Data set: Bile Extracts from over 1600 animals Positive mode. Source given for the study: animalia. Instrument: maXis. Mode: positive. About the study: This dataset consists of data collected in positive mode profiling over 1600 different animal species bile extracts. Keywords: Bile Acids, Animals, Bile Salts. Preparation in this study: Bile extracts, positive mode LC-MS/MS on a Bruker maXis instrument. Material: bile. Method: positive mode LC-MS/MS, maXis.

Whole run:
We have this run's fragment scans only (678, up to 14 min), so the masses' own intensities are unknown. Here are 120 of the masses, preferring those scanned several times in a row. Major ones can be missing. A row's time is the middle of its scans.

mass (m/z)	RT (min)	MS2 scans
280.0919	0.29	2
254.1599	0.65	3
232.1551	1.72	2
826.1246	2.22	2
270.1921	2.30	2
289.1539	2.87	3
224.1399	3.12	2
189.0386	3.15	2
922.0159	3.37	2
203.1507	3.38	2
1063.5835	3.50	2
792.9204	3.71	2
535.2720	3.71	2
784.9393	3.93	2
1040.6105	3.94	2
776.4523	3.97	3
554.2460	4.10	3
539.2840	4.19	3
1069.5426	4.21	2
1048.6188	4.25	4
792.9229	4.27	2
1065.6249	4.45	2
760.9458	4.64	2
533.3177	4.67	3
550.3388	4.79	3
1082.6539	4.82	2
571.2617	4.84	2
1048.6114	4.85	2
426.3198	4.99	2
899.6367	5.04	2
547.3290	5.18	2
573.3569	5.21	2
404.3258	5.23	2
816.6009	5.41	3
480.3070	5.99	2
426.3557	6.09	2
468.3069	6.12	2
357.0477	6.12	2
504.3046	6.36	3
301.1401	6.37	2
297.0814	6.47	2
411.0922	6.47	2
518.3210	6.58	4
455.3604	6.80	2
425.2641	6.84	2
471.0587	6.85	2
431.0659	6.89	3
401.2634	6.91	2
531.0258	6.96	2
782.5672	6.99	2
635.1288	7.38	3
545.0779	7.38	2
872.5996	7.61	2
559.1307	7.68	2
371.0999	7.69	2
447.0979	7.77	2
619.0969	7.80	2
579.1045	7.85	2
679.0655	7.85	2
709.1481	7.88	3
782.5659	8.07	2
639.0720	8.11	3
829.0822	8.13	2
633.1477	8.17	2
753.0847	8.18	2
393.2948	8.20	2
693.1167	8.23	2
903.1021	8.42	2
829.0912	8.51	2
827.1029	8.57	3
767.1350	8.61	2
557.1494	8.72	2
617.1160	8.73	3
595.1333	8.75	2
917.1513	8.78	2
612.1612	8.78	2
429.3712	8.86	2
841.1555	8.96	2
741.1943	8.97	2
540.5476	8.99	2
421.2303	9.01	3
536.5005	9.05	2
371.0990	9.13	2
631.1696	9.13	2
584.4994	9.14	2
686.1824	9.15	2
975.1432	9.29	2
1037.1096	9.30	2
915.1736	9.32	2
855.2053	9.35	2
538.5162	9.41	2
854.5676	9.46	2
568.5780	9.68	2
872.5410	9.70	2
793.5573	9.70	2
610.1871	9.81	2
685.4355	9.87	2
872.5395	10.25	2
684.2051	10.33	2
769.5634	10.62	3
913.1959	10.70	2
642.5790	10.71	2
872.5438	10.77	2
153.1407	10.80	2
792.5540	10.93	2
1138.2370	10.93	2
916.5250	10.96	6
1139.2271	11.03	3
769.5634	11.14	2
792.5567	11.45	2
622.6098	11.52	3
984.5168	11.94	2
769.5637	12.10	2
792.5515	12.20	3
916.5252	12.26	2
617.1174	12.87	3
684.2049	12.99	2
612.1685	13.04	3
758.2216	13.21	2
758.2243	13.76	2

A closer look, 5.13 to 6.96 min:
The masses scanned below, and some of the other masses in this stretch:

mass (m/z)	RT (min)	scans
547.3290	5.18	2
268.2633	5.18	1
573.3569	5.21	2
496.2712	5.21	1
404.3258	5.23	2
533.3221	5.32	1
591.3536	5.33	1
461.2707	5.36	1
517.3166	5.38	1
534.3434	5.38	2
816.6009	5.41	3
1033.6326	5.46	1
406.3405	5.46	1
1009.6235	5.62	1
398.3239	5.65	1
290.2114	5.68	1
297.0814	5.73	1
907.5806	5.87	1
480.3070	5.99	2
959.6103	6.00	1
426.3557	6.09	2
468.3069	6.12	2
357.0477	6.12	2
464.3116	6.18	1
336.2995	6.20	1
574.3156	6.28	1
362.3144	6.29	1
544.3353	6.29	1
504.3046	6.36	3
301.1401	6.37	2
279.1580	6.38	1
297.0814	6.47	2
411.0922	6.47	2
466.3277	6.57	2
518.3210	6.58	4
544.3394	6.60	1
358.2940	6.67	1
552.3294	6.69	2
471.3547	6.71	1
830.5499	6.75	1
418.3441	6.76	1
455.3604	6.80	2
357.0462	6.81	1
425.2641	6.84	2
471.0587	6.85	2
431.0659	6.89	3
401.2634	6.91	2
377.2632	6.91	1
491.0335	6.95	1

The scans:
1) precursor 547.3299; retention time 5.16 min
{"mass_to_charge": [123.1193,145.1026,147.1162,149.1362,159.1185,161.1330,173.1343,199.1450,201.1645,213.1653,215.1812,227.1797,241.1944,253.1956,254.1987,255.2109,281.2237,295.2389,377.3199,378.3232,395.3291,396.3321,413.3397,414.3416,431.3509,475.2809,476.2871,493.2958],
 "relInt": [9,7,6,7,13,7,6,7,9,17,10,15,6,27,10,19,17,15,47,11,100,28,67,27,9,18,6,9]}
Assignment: C28H51O8S+; most likely C28H50O8S as [M+H]+. No structure assigned. Some main peaks are unassigned, so the spectrum may be mixed.

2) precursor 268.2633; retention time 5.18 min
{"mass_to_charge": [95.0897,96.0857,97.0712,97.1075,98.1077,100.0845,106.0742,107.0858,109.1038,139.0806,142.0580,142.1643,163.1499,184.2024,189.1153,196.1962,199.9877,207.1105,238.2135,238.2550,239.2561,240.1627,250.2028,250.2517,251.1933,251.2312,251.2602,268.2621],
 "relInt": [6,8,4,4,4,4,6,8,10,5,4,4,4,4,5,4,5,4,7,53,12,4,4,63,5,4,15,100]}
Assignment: C17H34NO+; most likely C17H33NO as [M+H]+. No structure assigned.
Peak assignments:
  m/z 107.0858 C8H11+
  m/z 238.2550 C16H32N+ (loss of CH2O)
  m/z 250.2517 C17H32N+ (loss of H2O)
  m/z 268.2621 C17H34NO+ (precursor)

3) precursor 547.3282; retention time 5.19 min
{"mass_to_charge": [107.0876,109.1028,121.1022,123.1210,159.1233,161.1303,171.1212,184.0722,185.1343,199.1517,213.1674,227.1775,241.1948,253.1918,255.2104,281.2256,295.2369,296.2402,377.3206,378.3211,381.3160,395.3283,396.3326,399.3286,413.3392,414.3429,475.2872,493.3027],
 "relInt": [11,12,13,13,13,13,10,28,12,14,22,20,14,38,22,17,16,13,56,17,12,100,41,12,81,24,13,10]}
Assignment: C28H51O8S+; most likely C28H50O8S as [M+H]+. No structure assigned. Some main peaks are unassigned, so the spectrum may be mixed.

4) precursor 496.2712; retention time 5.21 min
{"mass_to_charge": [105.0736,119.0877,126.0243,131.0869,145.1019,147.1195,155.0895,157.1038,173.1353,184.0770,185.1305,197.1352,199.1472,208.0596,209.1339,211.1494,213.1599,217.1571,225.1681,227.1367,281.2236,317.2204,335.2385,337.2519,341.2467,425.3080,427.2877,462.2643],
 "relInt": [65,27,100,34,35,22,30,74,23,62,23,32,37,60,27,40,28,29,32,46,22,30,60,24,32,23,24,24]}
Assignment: Candidate ion formulas, none certain: C26H42NO6S+, score 0.48. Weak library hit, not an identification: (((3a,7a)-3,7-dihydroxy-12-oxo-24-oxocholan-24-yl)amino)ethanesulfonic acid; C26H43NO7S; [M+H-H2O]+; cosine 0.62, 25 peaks. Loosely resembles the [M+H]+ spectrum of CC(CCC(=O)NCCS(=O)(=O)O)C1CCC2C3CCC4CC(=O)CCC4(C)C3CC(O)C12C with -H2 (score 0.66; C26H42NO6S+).

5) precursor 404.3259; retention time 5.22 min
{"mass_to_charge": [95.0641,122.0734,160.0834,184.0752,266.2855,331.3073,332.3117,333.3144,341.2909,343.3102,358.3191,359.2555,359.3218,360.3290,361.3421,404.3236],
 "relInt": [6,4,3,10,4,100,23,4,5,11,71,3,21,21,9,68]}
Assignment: C24H42N3O2+; most likely C24H41N3O2 as [M+H]+. No structure assigned.

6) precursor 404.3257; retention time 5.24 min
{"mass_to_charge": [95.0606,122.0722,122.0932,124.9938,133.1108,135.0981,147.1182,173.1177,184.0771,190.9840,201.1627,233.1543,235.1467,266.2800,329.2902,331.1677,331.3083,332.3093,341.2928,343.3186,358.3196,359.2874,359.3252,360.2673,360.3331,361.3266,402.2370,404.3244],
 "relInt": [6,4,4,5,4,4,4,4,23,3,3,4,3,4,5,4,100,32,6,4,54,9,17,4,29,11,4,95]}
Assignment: C24H42N3O2+; most likely C24H41N3O2 as [M+H]+. No structure assigned.
Ranked candidates for C24H41N3O2 [M+H]+:
  CCCCCCCCC=CCCCCCCCC1NC(C(=O)O)Cc2[nH]cnc21 (in silico) (0.20)
  other (0.80)
Peak assignments:
  m/z 95.0606 C5H7N2+
  m/z 122.0722 C6H8N3+
  m/z 184.0771 C12H10NO+
  m/z 331.3083 C22H39N2+ (loss of C2H3NO2)
  m/z 341.2928 C23H37N2+ (loss of CH5NO2)
  m/z 358.3196 C23H40N3+ (loss of CH2O2)
  m/z 360.2673 C21H34N3O2+ (loss of C3H8)
  m/z 361.3266 C23H41N2O+ (loss of HNCO)
  m/z 404.3244 C24H42N3O2+ (precursor)

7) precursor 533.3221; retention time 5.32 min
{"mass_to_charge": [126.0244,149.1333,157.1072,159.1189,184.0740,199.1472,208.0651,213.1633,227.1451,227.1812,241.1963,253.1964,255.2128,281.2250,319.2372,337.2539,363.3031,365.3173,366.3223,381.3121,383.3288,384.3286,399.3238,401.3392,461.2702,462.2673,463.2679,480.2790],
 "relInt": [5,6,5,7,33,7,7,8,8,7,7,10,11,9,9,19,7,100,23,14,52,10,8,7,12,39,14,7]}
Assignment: Candidate ion formulas, none certain: C26H49N2O7S+, score 0.09. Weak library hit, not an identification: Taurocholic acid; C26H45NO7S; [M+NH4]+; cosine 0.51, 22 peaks.

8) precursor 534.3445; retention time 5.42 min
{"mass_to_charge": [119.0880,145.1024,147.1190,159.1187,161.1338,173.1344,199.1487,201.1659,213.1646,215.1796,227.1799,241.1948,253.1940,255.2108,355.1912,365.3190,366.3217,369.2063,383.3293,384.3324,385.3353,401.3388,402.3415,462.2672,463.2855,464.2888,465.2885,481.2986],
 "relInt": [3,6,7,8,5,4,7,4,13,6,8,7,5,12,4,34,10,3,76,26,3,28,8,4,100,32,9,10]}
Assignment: Best ion formula, uncertain: C27H52NO7S+.

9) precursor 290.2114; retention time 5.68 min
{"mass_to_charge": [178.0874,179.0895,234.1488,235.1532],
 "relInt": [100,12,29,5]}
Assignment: Ion formula C18H28NO2+; adduct and structure open.
Peak assignments:
  m/z 178.0874 C10H12NO2+
  m/z 234.1488 C14H20NO2+ (loss of C4H8)

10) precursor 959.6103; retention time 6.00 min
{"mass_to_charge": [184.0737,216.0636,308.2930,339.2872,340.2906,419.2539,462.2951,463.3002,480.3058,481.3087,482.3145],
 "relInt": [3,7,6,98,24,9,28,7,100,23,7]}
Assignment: Ion formula C46H93N2O14P2+; adduct and structure open. Likely class: Glycerophospholipids.
Peak assignments:
  m/z 216.0636 C5H15NO6P+
  m/z 308.2930 C20H38NO+
  m/z 339.2872 C21H39O3+

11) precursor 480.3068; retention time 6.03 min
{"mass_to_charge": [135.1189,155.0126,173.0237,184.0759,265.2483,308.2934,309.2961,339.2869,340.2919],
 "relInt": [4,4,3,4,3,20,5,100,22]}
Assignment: [M+H]+ of LPE 18:1, C23H46NO7P (rule-based lipid annotation).
Peak assignments:
  m/z 308.2934 C20H38NO+
  m/z 339.2869 C21H39O3+

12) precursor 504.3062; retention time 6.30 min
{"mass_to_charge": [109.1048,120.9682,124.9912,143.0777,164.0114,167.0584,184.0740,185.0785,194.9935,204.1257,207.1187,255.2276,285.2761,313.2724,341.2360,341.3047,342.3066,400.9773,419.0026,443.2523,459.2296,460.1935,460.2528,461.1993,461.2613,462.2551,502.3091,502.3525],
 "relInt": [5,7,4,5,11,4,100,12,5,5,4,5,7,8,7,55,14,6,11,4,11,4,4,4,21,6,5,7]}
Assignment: Ion formula C23H48NNaO7P+; adduct and structure open. This scan alone may not settle the call.
Peak assignments:
  m/z 120.9682 C2H2O4P+
  m/z 204.1257 C9H18NO4+
  m/z 207.1187 C16H15+
  m/z 313.2724 C19H37O3+
  m/z 341.3047 C21H41O3+
  m/z 443.2523 C21H41NaO6P+ (loss of C2H7NO)
  m/z 461.2613 C21H43NaO7P+ (loss of C2H5N)

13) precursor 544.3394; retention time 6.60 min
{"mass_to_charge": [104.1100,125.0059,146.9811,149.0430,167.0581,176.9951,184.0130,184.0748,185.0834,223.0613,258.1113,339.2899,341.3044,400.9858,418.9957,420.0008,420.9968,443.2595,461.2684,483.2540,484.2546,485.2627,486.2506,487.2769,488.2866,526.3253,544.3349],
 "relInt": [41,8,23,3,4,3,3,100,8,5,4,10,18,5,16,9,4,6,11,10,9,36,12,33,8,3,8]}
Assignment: A weak lead: LPC 20:4, C28H50NO7P, [M+H]+.
Peak assignments:
  m/z 185.0834 C9H13O4+
  m/z 339.2899 C21H39O3+
  m/z 341.3044 C21H41O3+
  m/z 443.2595 C23H40O6P+
  m/z 461.2684 C23H42O7P+ (loss of C5H9N)
  m/z 485.2627 C25H42O7P+ (loss of C3H9N)

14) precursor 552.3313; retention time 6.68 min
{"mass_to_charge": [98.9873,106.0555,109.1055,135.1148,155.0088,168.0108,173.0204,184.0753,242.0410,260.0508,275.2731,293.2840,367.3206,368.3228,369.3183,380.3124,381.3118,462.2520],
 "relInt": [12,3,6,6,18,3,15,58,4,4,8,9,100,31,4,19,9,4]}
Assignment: A weak lead: LPS 20:1, C26H50NO9P, [M+H]+.
Peak assignments:
  m/z 173.0204 C3H10O6P+
  m/z 275.2731 C20H35+
  m/z 293.2840 C20H37O+
  m/z 367.3206 C23H43O3+
  m/z 381.3118 C20H46O4P+

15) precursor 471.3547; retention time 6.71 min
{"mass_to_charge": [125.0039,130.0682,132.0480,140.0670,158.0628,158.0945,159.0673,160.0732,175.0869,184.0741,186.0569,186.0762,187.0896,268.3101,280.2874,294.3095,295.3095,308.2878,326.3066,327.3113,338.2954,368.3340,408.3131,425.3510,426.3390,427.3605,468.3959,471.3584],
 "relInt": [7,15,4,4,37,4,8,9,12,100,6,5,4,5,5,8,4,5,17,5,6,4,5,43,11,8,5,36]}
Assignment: Mass differences fit CH3NO to 426.3390, CH2O2 to 425.3510.

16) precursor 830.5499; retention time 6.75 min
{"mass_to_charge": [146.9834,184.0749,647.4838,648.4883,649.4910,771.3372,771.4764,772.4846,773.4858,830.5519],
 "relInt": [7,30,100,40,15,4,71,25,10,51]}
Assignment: Probably PC 34:1;O3, C42H82NO11P, as [M+Na]+.
Peak assignments:
  m/z 771.4764 C39H73NaO11P+ (loss of C3H9N)
  m/z 772.4846 C38H72NNaO11P+ (loss of C4H10)
  m/z 830.5519 C42H82NNaO11P+ (precursor)

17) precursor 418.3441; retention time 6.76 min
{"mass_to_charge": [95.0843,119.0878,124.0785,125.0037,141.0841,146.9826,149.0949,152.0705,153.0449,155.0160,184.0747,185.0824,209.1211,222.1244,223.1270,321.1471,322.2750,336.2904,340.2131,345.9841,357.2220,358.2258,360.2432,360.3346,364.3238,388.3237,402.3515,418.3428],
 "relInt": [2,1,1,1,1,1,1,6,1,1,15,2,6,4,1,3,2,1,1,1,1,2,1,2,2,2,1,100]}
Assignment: Candidate ion formulas, none certain: C25H44N3O2+, score 0.17.

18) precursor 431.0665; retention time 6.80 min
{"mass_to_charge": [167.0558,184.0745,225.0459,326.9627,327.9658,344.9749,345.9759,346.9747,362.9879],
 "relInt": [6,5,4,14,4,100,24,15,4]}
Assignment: Likely inorganic or metal-containing ion.

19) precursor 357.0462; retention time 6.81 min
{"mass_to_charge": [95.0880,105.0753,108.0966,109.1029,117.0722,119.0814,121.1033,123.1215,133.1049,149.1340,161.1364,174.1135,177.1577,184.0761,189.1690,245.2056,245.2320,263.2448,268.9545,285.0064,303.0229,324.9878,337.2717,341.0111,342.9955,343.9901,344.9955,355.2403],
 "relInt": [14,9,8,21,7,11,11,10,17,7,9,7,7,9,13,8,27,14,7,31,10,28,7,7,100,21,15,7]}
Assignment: Fragments with one fitting formula: 149.1340 C11H17+, 121.1033 C9H13+, 109.1029 C8H13+.

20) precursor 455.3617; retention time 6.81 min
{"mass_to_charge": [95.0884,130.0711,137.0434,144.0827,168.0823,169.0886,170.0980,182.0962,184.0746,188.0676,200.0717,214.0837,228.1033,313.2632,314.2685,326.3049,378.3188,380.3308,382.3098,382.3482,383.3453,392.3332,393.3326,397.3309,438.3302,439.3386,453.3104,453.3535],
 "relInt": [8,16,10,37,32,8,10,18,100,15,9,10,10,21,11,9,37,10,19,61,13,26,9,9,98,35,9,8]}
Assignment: Mass differences fit C2H5NO2 to 380.3308. Candidate ion formulas, none certain: C29H47N2O2+, score 0.48.

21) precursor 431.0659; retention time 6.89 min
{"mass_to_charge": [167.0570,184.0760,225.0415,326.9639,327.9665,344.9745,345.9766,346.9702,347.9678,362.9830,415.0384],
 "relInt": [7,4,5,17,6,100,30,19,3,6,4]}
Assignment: Likely inorganic or metal-containing ion.

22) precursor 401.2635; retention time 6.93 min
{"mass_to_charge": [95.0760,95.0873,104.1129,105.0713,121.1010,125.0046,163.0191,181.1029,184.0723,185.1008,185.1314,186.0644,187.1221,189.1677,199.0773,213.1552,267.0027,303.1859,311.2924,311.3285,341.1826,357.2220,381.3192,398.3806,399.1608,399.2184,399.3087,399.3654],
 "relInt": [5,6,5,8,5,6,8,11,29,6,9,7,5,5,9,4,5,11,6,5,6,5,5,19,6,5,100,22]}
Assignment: Best ion formula, uncertain: C25H37O4+. This scan alone may not settle the call. Some main peaks are unassigned, so the spectrum may be mixed.

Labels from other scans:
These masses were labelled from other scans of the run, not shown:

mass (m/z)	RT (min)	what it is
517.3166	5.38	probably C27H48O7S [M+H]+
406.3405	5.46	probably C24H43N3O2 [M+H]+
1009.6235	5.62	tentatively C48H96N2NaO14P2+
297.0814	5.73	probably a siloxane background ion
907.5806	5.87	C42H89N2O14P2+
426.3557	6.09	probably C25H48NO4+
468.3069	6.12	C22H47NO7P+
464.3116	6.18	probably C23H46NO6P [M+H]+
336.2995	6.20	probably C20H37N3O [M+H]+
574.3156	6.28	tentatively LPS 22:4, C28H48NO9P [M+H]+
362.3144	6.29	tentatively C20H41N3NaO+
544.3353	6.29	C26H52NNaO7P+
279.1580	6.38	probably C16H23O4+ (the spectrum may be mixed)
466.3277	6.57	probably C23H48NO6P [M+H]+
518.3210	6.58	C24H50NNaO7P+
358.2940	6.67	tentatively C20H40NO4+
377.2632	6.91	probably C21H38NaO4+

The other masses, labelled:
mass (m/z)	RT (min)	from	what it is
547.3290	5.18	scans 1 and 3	probably C28H50O8S [M+H]+ (the spectrum may be mixed)
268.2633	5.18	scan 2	probably C17H33NO [M+H]+
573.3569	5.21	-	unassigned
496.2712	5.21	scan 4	unassigned
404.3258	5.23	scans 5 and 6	probably C24H41N3O2 [M+H]+
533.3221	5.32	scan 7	unassigned
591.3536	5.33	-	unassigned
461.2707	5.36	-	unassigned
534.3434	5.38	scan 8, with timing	probably [M+NH4]+ of the molecule that gives 517.3166 (C27H48O7S)
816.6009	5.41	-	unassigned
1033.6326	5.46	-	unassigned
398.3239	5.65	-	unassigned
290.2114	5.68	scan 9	C18H28NO2+
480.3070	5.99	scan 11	LPE 18:1, C23H46NO7P [M+H]+
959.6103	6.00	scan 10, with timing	probably [2M+H]+ of the molecule that gives 480.3070 (LPE 18:1)
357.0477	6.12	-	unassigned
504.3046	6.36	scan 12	probably C23H48NNaO7P+
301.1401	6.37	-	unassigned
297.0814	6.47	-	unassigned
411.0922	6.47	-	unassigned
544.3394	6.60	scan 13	tentatively LPC 20:4, C28H50NO7P [M+H]+
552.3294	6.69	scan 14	tentatively LPS 20:1, C26H50NO9P [M+H]+
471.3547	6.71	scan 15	unassigned
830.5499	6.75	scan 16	likely PC 34:1;O3, C42H82NO11P [M+Na]+
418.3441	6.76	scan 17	unassigned
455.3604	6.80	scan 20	unassigned
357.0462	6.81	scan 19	unassigned
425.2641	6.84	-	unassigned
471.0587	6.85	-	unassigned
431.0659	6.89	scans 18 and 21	probably an inorganic or metal-containing ion
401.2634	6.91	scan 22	tentatively C25H37O4+ (the spectrum may be mixed)
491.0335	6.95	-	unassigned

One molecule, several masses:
- At 5.38 min, 2 masses probably come from one molecule, C27H48O7S: 517.3166 [M+H]+ and 534.3434 [M+NH4]+.
- At 5.99 min, 2 masses probably come from one molecule, LPE 18:1 (C23H46NO7P): 480.3070 [M+H]+ and 959.6103 [2M+H]+.